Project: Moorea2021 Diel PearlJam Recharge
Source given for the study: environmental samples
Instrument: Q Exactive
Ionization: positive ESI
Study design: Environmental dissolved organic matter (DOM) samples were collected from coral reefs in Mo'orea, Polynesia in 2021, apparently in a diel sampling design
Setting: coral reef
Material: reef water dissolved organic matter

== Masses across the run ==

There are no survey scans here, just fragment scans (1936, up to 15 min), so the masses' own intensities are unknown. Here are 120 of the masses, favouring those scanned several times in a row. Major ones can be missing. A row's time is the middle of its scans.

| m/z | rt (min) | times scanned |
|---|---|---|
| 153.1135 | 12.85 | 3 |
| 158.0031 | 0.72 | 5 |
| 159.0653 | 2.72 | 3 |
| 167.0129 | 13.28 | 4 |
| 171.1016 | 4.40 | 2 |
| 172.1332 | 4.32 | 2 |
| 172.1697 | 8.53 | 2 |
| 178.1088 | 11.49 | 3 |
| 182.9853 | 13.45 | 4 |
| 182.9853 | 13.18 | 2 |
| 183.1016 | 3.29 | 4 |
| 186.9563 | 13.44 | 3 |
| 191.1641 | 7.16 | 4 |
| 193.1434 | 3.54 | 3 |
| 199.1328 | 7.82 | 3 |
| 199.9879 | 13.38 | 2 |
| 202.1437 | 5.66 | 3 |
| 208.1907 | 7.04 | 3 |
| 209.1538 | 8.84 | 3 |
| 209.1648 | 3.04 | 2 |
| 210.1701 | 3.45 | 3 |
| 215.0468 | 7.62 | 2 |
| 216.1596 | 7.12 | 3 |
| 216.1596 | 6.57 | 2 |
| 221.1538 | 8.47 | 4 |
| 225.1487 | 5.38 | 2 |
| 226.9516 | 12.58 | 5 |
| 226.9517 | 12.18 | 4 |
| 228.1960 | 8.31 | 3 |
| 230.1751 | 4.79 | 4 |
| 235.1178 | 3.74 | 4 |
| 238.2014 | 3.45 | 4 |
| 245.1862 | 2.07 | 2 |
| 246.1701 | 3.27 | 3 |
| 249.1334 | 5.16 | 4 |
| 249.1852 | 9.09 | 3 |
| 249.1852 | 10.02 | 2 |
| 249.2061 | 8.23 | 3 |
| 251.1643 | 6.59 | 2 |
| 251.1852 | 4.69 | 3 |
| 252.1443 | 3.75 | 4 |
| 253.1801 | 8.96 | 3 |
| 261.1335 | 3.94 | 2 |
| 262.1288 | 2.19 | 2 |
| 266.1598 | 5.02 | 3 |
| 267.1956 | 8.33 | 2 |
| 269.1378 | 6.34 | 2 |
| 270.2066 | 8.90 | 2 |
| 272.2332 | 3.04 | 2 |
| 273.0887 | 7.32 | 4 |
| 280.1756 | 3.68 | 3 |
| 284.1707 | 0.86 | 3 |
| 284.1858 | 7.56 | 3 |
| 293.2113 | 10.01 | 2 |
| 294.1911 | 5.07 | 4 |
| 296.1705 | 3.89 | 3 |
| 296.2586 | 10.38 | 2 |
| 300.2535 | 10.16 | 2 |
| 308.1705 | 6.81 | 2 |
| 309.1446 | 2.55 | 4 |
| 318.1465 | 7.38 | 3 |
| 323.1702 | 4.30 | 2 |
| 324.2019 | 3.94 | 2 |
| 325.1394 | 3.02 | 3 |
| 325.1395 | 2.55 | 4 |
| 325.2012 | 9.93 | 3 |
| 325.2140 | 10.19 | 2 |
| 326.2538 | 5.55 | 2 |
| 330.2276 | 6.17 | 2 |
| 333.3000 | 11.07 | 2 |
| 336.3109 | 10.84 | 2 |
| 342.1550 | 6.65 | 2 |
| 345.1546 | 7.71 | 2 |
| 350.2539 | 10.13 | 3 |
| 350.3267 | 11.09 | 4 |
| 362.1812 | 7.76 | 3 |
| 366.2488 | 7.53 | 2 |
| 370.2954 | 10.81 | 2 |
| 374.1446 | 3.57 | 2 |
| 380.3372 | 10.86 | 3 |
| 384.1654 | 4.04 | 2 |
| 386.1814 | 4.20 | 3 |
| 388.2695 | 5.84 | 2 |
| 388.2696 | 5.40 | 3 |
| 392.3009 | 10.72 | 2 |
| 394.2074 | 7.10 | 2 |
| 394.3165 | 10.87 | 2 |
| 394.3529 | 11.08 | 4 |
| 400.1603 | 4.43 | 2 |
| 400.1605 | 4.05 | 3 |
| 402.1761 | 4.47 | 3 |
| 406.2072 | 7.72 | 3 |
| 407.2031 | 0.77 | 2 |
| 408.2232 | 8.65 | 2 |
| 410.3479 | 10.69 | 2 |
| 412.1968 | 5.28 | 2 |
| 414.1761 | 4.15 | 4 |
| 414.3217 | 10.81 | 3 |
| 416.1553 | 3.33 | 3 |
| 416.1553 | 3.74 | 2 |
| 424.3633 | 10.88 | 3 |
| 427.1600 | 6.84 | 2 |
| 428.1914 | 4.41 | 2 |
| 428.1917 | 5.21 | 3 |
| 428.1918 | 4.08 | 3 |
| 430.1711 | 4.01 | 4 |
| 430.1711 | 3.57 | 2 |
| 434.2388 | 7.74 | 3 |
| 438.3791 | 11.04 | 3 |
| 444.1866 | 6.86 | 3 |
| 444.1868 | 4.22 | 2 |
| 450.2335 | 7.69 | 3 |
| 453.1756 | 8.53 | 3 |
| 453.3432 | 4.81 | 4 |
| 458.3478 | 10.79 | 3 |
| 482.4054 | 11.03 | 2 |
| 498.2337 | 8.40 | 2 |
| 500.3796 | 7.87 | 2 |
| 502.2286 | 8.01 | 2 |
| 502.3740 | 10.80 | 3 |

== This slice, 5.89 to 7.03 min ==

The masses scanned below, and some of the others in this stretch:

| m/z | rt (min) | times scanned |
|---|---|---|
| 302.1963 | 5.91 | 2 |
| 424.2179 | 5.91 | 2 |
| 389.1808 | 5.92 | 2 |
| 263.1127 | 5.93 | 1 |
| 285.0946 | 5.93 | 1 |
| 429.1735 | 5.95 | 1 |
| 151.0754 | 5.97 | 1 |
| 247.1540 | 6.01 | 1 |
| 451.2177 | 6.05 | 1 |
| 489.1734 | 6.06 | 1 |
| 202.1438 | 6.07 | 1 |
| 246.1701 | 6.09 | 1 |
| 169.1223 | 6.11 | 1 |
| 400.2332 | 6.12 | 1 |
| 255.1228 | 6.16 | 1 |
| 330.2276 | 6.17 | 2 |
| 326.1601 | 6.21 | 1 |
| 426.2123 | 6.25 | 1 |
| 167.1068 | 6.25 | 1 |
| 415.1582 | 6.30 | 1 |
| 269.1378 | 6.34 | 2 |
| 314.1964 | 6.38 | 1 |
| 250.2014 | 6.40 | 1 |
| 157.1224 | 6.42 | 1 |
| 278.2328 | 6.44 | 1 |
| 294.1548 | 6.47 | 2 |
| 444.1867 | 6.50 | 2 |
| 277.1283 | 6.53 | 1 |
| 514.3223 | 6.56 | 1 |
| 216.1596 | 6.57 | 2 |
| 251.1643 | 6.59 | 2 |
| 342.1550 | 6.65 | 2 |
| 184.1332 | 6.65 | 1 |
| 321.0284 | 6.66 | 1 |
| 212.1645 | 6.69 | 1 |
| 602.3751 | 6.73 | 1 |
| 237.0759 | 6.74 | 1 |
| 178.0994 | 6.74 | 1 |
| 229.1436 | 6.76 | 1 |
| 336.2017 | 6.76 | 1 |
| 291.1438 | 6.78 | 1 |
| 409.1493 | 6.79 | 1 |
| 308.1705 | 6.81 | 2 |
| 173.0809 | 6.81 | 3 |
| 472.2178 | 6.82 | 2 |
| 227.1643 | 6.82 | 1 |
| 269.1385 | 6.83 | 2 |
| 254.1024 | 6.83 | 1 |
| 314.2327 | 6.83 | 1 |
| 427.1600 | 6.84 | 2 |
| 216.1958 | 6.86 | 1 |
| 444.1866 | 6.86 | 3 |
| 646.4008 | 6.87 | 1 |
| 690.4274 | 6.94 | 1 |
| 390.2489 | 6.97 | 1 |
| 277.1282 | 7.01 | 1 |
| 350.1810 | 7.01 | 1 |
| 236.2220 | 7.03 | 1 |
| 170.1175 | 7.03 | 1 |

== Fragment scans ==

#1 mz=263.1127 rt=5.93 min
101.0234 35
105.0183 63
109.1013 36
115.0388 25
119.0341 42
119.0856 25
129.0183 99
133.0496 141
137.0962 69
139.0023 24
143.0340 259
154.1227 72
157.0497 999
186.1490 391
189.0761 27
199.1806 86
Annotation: Likely formula C11H18O7 ([M+H]+, ion C11H19O7+). Estimated probability 0.97. Likely class: Carboxylic acids and derivatives.
Fragment ions: 105.0183 C3H5O4+; 119.0341 C4H7O4+; 129.0183 C5H5O4+; 133.0496 C5H9O4+; 137.0962 C9H13O+; 143.0340 C6H7O4+; 157.0497 C7H9O4+

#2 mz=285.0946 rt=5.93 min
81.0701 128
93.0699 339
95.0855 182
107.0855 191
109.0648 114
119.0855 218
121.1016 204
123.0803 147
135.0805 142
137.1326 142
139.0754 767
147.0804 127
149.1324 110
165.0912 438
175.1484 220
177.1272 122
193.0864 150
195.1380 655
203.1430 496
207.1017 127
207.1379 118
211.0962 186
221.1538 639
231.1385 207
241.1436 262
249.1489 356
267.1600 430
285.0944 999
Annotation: Elutes with scan 1, and together they fit one molecule, C11H18O7, as [M+H]+ there and [M+Na]+ here. So this ion is probably C11H18NaO7+.
Fragment ions: 81.0701 C6H9+; 93.0699 C7H9+; 95.0855 C7H11+; 107.0855 C8H11+; 109.0648 C7H9O+; 119.0855 C9H11+; 121.1016 C9H13+; 123.0803 C8H11O+; 135.0805 C9H11O+; 139.0754 C8H11O2+; 147.0804 C10H11O+; 165.0912 C10H13O2+; 193.0864 C11H13O3+; 211.0962 C11H15O4+; 285.0944 precursor

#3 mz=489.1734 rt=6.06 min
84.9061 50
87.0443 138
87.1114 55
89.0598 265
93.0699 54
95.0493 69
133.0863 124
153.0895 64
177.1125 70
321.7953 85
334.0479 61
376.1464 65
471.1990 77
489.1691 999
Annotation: Fragments with one fitting formula: 133.0863 C6H13O3+, 95.0493 C6H7O+, 93.0699 C7H9+, 89.0598 C4H9O2+, 87.0443 C4H7O2+. Often a marker: 133.0863 (polyethylene glycol unit), 89.0598 (polyethylene glycol unit); isomers are possible.

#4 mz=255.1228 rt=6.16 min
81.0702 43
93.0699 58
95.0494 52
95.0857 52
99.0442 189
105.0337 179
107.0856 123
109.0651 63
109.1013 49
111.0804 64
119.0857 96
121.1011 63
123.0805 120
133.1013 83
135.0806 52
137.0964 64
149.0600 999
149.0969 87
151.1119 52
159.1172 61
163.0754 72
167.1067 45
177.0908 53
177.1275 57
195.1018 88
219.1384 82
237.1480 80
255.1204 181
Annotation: Likely formula C13H18O5 ([M+H]+, ion C13H19O5+). Estimated probability 0.99. Likely class: Benzene and substituted derivatives.
Fragment ions: 81.0702 C6H9+; 93.0699 C7H9+; 95.0494 C6H7O+; 95.0857 C7H11+; 99.0442 C5H7O2+; 105.0337 C7H5O+; 107.0856 C8H11+; 109.0651 C7H9O+; 109.1013 C8H13+; 111.0804 C7H11O+; 119.0857 C9H11+; 121.1011 C9H13+; 123.0805 C8H11O+; 133.1013 C10H13+; 135.0806 C9H11O+; 137.0964 C9H13O+; 149.0600 C9H9O2+; 149.0969 C10H13O+; 151.1119 C10H15O+; 159.1172 C12H15+ loss of CH4O5; 163.0754 C10H11O2+ loss of C3H8O3; 167.1067 C10H15O2+ loss of C3H4O3; 177.0908 C11H13O2+ loss of C2H6O3; 177.1275 C12H17O+ loss of CH2O4; 195.1018 C11H15O3+ loss of C2H4O2; 255.1204 precursor
Ranked candidates for C13H18O5 [M+H]+: 2-[2-(2-hydroxyethoxy)ethoxy]ethyl benzoate, O=C(OCCOCCOCCO)c1ccccc1 0.11; something else 0.89

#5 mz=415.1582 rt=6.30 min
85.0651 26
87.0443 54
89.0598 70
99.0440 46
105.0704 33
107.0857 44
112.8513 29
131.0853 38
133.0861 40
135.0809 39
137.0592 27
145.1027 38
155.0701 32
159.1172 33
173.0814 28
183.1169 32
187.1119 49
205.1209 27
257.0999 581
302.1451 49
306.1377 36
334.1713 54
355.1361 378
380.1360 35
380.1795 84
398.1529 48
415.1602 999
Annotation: Likely formula C17H28O10 ([M+Na]+, ion C17H28NaO10+). Another ion of the same compound would help confirm this. Estimated probability 0.92.
Fragment ions: 85.0651 C5H9O+; 87.0443 C4H7O2+; 89.0598 C4H9O2+; 99.0440 C5H7O2+; 105.0704 C8H9+; 107.0857 C8H11+; 131.0853 C10H11+; 133.0861 C6H13O3+; 135.0809 C9H11O+; 137.0592 C8H9O2+; 155.0701 C8H11O3+; 159.1172 C12H15+; 173.0814 C8H13O4+; 183.1169 C14H15+; 187.1119 C13H15O+; 205.1209 C11H18NaO2+; 257.0999 C10H18NaO6+; 355.1361 C15H24NaO8+ loss of C2H4O2; 415.1602 precursor

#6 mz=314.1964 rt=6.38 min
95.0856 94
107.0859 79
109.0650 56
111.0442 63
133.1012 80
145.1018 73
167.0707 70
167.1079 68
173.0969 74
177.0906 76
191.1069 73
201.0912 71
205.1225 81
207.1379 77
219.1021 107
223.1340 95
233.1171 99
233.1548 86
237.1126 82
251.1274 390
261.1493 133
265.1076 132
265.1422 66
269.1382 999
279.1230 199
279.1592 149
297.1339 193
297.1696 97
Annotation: Likely formula C16H24O5 ([M+NH4]+, ion C16H28NO5+). Estimated probability 0.97.
Fragment ions: 95.0856 C7H11+; 107.0859 C8H11+; 109.0650 C7H9O+; 111.0442 C6H7O2+; 133.1012 C10H13+; 145.1018 C11H13+; 167.0707 C9H11O3+; 201.0912 C13H13O2+; 205.1225 C13H17O2+; 207.1379 C13H19O2+; 219.1021 C13H15O3+; 223.1340 C13H19O3+ loss of C3H9NO2; 233.1171 C14H17O3+; 233.1548 C15H21O2+; 237.1126 C13H17O4+; 251.1274 C14H19O4+; 261.1493 C16H21O3+ loss of 2 H2O + NH3; 269.1382 C14H21O5+ loss of C2H7N; 279.1592 C16H23O4+ loss of H2O + NH3; 297.1696 C16H25O5+ loss of NH3

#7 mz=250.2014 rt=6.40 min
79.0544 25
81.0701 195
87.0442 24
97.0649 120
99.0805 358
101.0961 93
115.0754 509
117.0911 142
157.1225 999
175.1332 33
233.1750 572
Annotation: Likely formula C12H24O4 ([M+NH4]+, ion C12H28NO4+). Estimated probability 0.97.
Fragment ions: 81.0701 C6H9+; 97.0649 C6H9O+; 99.0805 C6H11O+; 101.0961 C6H13O+; 115.0754 C6H11O2+; 117.0911 C6H13O2+; 157.1225 C9H17O2+; 233.1750 C12H25O4+ loss of NH3

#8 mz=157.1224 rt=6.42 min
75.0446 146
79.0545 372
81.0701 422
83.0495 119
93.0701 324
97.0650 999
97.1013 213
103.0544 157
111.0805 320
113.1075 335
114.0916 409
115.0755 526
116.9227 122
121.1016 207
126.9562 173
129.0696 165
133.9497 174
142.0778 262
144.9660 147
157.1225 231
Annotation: Likely formula C9H16O2 ([M+H]+, ion C9H17O2+). Estimated probability 0.97.
Fragment ions: 75.0446 C3H7O2+ loss of C6H10; 79.0545 C6H7+; 81.0701 C6H9+ loss of C3H8O2; 83.0495 C5H7O+ loss of C4H10O; 93.0701 C7H9+; 97.0650 C6H9O+ loss of C3H8O; 97.1013 C7H13+ loss of C2H4O2; 111.0805 C7H11O+ loss of C2H6O; 115.0755 C6H11O2+ loss of C3H6; 121.1016 C9H13+ loss of 2 H2O; 157.1225 precursor

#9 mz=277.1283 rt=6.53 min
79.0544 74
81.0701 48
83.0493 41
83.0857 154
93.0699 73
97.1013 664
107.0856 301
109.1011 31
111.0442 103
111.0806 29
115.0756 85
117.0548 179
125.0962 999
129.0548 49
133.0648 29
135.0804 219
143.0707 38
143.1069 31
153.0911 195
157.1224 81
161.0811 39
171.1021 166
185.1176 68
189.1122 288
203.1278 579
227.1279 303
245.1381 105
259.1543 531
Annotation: Likely formula C12H20O7 ([M+H]+, ion C12H21O7+). Estimated probability 0.85.
Fragment ions: 79.0544 C6H7+; 81.0701 C6H9+; 83.0493 C5H7O+; 83.0857 C6H11+; 93.0699 C7H9+; 97.1013 C7H13+; 107.0856 C8H11+; 111.0442 C6H7O2+; 115.0756 C6H11O2+; 117.0548 C5H9O3+; 125.0962 C8H13O+; 129.0548 C6H9O3+; 135.0804 C9H11O+; 153.0911 C9H13O2+; 157.1224 C9H17O2+; 171.1021 C9H15O3+; 185.1176 C10H17O3+ loss of C2H4O4; 189.1122 C9H17O4+ loss of C3H4O3; 203.1278 C10H19O4+ loss of C2H2O3

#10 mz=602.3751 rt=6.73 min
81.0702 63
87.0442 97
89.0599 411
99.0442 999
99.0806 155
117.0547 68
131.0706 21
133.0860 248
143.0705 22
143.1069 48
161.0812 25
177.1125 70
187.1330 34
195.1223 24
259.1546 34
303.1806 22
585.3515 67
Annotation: Likely formula C27H52O13 ([M+NH4]+, ion C27H56NO13+). Estimated probability 0.99.
Fragment ions: 81.0702 C6H9+; 87.0442 C4H7O2+; 89.0599 C4H9O2+; 99.0442 C5H7O2+; 99.0806 C6H11O+; 117.0547 C5H9O3+; 133.0860 C6H13O3+; 143.1069 C8H15O2+; 177.1125 C8H17O4+

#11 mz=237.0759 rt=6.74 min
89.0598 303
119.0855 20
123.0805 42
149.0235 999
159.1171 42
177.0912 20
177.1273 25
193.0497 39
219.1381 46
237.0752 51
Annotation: The ion is C12H13O5+. Estimated probability 1.00.
Fragment ions: 89.0598 C4H9O2+; 123.0805 C8H11O+; 149.0235 C8H5O3+ loss of C4H8O2; 237.0752 precursor

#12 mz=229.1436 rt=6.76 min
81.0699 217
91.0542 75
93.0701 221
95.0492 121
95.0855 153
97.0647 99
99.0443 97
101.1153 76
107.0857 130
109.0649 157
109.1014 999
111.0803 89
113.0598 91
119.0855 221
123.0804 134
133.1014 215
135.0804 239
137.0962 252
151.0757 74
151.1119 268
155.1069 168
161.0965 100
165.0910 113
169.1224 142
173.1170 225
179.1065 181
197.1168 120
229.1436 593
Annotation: Likely formula C12H20O4 ([M+H]+, ion C12H21O4+). Estimated probability 0.79.
Fragment ions: 81.0699 C6H9+; 91.0542 C7H7+; 93.0701 C7H9+; 95.0492 C6H7O+; 95.0855 C7H11+; 97.0647 C6H9O+; 99.0443 C5H7O2+; 107.0857 C8H11+; 109.0649 C7H9O+; 109.1014 C8H13+; 111.0803 C7H11O+; 113.0598 C6H9O2+; 119.0855 C9H11+; 123.0804 C8H11O+; 133.1014 C10H13+; 135.0804 C9H11O+; 137.0962 C9H13O+ loss of C3H8O3; 151.0757 C9H11O2+; 151.1119 C10H15O+ loss of C2H6O3; 155.1069 C9H15O2+ loss of C3H6O2; 161.0965 C11H13O+; 165.0910 C10H13O2+; 169.1224 C10H17O2+ loss of C2H4O2; 173.1170 C9H17O3+ loss of C3H4O; 179.1065 C11H15O2+; 197.1168 C11H17O3+ loss of CH4O; 229.1436 precursor

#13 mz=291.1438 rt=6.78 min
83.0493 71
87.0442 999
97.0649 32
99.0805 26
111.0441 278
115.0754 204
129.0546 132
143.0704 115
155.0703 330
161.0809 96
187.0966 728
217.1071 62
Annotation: Likely formula C13H22O7 ([M+H]+, ion C13H23O7+). Estimated probability 0.98.
Fragment ions: 83.0493 C5H7O+; 87.0442 C4H7O2+; 111.0441 C6H7O2+; 115.0754 C6H11O2+; 129.0546 C6H9O3+; 143.0704 C7H11O3+; 155.0703 C8H11O3+; 161.0809 C7H13O4+; 187.0966 C9H15O4+; 217.1071 C10H17O5+ loss of C3H6O2

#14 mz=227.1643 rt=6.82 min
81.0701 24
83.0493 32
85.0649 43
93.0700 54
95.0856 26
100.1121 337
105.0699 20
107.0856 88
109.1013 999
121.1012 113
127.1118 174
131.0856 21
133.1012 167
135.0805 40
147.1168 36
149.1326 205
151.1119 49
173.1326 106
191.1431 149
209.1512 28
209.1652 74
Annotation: Likely formula C13H22O3 ([M+H]+, ion C13H23O3+). Estimated probability 0.91.
Fragment ions: 85.0649 C5H9O+; 93.0700 C7H9+; 107.0856 C8H11+; 109.1013 C8H13+; 121.1012 C9H13+; 127.1118 C8H15O+; 133.1012 C10H13+; 149.1326 C11H17+ loss of C2H6O3; 151.1119 C10H15O+ loss of C3H8O2; 173.1326 C13H17+ loss of 3 H2O; 191.1431 C13H19O+ loss of 2 H2O

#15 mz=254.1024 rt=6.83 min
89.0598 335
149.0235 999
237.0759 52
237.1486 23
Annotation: The ion is C12H16NO5+. Estimated probability 0.99.
Fragment ions: 89.0598 C4H9O2+; 149.0235 C8H5O3+; 237.0759 C12H13O5+ loss of NH3

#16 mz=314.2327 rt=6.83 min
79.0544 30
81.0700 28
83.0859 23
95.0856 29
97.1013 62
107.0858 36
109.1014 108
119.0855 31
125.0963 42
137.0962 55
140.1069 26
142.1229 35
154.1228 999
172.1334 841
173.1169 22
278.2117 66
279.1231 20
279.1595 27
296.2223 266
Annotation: The ion is C17H32NO4+. Estimated probability 0.99.
Fragment ions: 97.1013 C7H13+; 109.1014 C8H13+; 125.0963 C8H13O+; 137.0962 C9H13O+; 154.1228 C9H16NO+; 172.1334 C9H18NO2+; 278.2117 C17H28NO2+ loss of 2 H2O; 296.2223 C17H30NO3+ loss of H2O

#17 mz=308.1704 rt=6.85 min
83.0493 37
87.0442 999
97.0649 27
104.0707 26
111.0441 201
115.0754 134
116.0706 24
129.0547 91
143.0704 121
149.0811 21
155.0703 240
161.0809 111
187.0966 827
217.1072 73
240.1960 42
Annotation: Comes out with scan 13, and together they fit one molecule, C13H22O7, as [M+H]+ there and [M+NH4]+ here. That would make the ion C13H26NO7+.
Fragment ions: 87.0442 C4H7O2+; 111.0441 C6H7O2+; 115.0754 C6H11O2+; 129.0547 C6H9O3+; 143.0704 C7H11O3+; 155.0703 C8H11O3+; 161.0809 C7H13O4+; 187.0966 C9H15O4+; 217.1072 C10H17O5+ loss of C3H9NO2
Ranked candidates for C13H22O7 [M+NH4]+: COC(=O)CCCCC(=O)OCCOCCOC(C)=O (in silico) 0.11; something else 0.89

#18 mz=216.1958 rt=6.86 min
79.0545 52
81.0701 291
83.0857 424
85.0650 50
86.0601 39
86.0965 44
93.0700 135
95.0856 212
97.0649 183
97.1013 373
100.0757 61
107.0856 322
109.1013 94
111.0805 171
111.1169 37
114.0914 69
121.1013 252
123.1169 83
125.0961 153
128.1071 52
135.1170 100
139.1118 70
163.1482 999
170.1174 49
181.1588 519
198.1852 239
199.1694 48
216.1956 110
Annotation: The ion is C12H26NO2+. Estimated probability 1.00.
Fragment ions: 79.0545 C6H7+; 81.0701 C6H9+; 83.0857 C6H11+; 85.0650 C5H9O+; 86.0965 C5H12N+; 93.0700 C7H9+; 95.0856 C7H11+; 97.0649 C6H9O+; 97.1013 C7H13+; 100.0757 C5H10NO+; 107.0856 C8H11+; 109.1013 C8H13+; 111.0805 C7H11O+; 114.0914 C6H12NO+; 121.1013 C9H13+; 123.1169 C9H15+; 128.1071 C7H14NO+ loss of C5H12O; 135.1170 C10H15+; 139.1118 C9H15O+; 163.1482 C12H19+ loss of 2 H2O + NH3; 181.1588 C12H21O+ loss of H2O + NH3; 198.1852 C12H24NO+ loss of H2O; 199.1694 C12H23O2+ loss of NH3; 216.1956 precursor

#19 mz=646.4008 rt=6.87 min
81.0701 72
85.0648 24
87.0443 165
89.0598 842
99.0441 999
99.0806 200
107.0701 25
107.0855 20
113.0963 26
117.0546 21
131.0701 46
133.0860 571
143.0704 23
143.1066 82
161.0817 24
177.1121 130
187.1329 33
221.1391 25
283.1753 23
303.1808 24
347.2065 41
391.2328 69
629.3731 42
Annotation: Likely formula C29H56O14 ([M+NH4]+, ion C29H60NO14+). Estimated probability 0.99. Likely class: Carboxylic acids and derivatives.
Fragment ions: 81.0701 C6H9+; 87.0443 C4H7O2+; 89.0598 C4H9O2+; 99.0441 C5H7O2+; 99.0806 C6H11O+; 131.0701 C6H11O3+; 133.0860 C6H13O3+; 143.1066 C8H15O2+; 177.1121 C8H17O4+; 347.2065 C17H31O7+; 629.3731 C29H57O14+ loss of NH3
Ranked candidates for C29H56O14 [M+NH4]+: C#CCOCCOCCOCCOCCOCCOCCOCCOCCOCCOCCOCCOCCOCCO 0.21; something else 0.79

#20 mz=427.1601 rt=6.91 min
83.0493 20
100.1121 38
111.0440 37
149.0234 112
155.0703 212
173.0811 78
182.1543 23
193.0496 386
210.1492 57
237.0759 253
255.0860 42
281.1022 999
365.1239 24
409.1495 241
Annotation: The ion is C20H27O10+. Estimated probability 0.96.
Fragment ions: 149.0234 C8H5O3+; 155.0703 C8H11O3+; 173.0811 C8H13O4+; 193.0496 C10H9O4+; 237.0759 C12H13O5+; 255.0860 C12H15O6+; 281.1022 C14H17O6+; 409.1495 C20H25O9+ loss of H2O

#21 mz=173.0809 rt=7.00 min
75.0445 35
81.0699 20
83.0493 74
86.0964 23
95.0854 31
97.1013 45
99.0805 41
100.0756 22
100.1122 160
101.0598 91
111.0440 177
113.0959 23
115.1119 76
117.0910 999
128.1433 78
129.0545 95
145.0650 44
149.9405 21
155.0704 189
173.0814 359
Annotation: The ion is C8H13O4+. Possibly formed in the source. Estimated probability 1.00.
Fragment ions: 83.0493 C5H7O+ loss of C3H6O3; 99.0805 C6H11O+ loss of C2H2O3; 101.0598 C5H9O2+ loss of C3H4O2; 111.0440 C6H7O2+ loss of C2H6O2; 117.0910 C6H13O2+ loss of C2O2; 129.0545 C6H9O3+ loss of C2H4O; 155.0704 C8H11O3+ loss of H2O; 173.0814 precursor

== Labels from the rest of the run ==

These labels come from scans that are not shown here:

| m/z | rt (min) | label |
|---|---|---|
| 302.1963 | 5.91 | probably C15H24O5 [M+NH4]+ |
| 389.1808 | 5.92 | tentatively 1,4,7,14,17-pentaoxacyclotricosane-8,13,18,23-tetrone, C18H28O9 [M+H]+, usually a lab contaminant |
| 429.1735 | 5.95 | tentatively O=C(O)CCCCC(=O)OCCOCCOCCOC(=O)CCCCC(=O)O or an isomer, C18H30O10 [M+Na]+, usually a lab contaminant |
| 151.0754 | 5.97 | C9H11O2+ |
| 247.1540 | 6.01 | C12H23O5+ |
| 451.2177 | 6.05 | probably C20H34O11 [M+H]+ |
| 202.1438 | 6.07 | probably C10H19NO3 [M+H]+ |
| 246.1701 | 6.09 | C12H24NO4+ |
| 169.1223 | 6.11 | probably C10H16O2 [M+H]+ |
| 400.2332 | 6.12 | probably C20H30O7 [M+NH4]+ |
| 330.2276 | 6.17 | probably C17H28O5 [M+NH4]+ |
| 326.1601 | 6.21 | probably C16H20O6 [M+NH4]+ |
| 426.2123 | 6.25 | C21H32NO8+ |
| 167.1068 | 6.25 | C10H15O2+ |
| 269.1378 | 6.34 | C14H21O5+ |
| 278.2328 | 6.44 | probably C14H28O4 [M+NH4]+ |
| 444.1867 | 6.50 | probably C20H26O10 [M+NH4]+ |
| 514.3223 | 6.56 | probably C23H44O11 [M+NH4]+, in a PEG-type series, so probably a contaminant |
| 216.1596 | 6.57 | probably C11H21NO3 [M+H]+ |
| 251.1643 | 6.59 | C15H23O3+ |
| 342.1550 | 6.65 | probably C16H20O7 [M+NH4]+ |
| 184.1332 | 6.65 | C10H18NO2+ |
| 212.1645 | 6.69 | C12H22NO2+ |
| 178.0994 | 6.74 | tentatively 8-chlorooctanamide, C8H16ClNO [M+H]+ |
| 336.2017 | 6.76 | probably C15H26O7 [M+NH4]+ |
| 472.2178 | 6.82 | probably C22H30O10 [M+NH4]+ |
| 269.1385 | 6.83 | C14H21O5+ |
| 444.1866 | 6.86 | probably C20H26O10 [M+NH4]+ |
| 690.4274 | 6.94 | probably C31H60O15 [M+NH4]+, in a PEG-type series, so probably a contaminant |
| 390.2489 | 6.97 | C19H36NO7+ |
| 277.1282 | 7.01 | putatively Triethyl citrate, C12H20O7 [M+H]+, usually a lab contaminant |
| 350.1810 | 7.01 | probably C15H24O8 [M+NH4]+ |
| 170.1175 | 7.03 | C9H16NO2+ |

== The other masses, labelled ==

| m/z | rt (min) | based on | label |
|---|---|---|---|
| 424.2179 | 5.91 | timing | probably [M+NH4]+ of the molecule that gives 429.1735 (tentatively O=C(O)CCCCC(=O)OCCOCCOCCOC(=O)CCCCC(=O)O or an isomer), usually a lab contaminant |
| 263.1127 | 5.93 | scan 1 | probably C11H18O7 [M+H]+ |
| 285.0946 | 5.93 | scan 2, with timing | probably [M+Na]+ of the molecule that gives 263.1127 (C11H18O7) |
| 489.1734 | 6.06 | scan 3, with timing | probably [M+K]+ of the molecule that gives 451.2177 (C20H34O11) |
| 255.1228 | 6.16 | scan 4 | probably C13H18O5 [M+H]+ |
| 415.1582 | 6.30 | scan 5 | probably C17H28O10 [M+Na]+ |
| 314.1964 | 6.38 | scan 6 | probably C16H24O5 [M+NH4]+ |
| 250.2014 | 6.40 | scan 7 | probably C12H24O4 [M+NH4]+ |
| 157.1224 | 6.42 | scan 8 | probably C9H16O2 [M+H]+ |
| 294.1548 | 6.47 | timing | probably [M+NH4]+ of the molecule that gives 277.1283 (C12H20O7) |
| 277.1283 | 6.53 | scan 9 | probably C12H20O7 [M+H]+ |
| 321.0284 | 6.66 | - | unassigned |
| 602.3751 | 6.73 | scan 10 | probably C27H52O13 [M+NH4]+, in a PEG-type series, so probably a contaminant |
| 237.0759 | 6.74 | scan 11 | C12H13O5+ |
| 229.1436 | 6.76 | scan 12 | probably C12H20O4 [M+H]+ |
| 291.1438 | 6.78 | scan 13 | probably C13H22O7 [M+H]+ |
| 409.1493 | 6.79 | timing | probably [M+H-H2O]+ of the molecule that gives 444.1866 (C20H26O10) |
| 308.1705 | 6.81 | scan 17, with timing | probably [M+NH4]+ of the molecule that gives 291.1438 (C13H22O7) |
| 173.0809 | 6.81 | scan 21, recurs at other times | C8H13O4+ (perhaps background, or a peak's tail) |
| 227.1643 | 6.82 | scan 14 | probably C13H22O3 [M+H]+ |
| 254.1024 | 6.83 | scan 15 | C12H16NO5+ |
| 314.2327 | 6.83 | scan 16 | C17H32NO4+ |
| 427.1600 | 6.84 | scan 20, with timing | probably [M+H]+ of the molecule that gives 444.1866 (C20H26O10) |
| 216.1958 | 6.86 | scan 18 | C12H26NO2+ |
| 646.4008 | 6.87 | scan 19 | probably C29H56O14 [M+NH4]+, in a PEG-type series, so probably a contaminant |
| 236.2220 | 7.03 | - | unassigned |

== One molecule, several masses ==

- At 5.93 min, 2 masses probably come from one molecule, C11H18O7: 263.1127 [M+H]+ and 285.0946 [M+Na]+.
- At 5.95 min, 2 masses probably come from one molecule, tentatively O=C(O)CCCCC(=O)OCCOCCOCCOC(=O)CCCCC(=O)O or an isomer (C18H30O10), usually a lab contaminant: 429.1735 [M+Na]+ and 424.2179 [M+NH4]+.
- At 6.05 min, 2 masses probably come from one molecule, C20H34O11: 451.2177 [M+H]+ and 489.1734 [M+K]+.
- At 6.53 min, 2 masses probably come from one molecule, C12H20O7: 277.1283 [M+H]+ and 294.1548 [M+NH4]+.
- At 6.78 min, 2 masses probably come from one molecule, C13H22O7: 291.1438 [M+H]+ and 308.1705 [M+NH4]+.
- At 6.86 min, 3 masses probably come from one molecule, C20H26O10: 444.1866 [M+NH4]+, 427.1600 [M+H]+ and 409.1493 [M+H-H2O]+.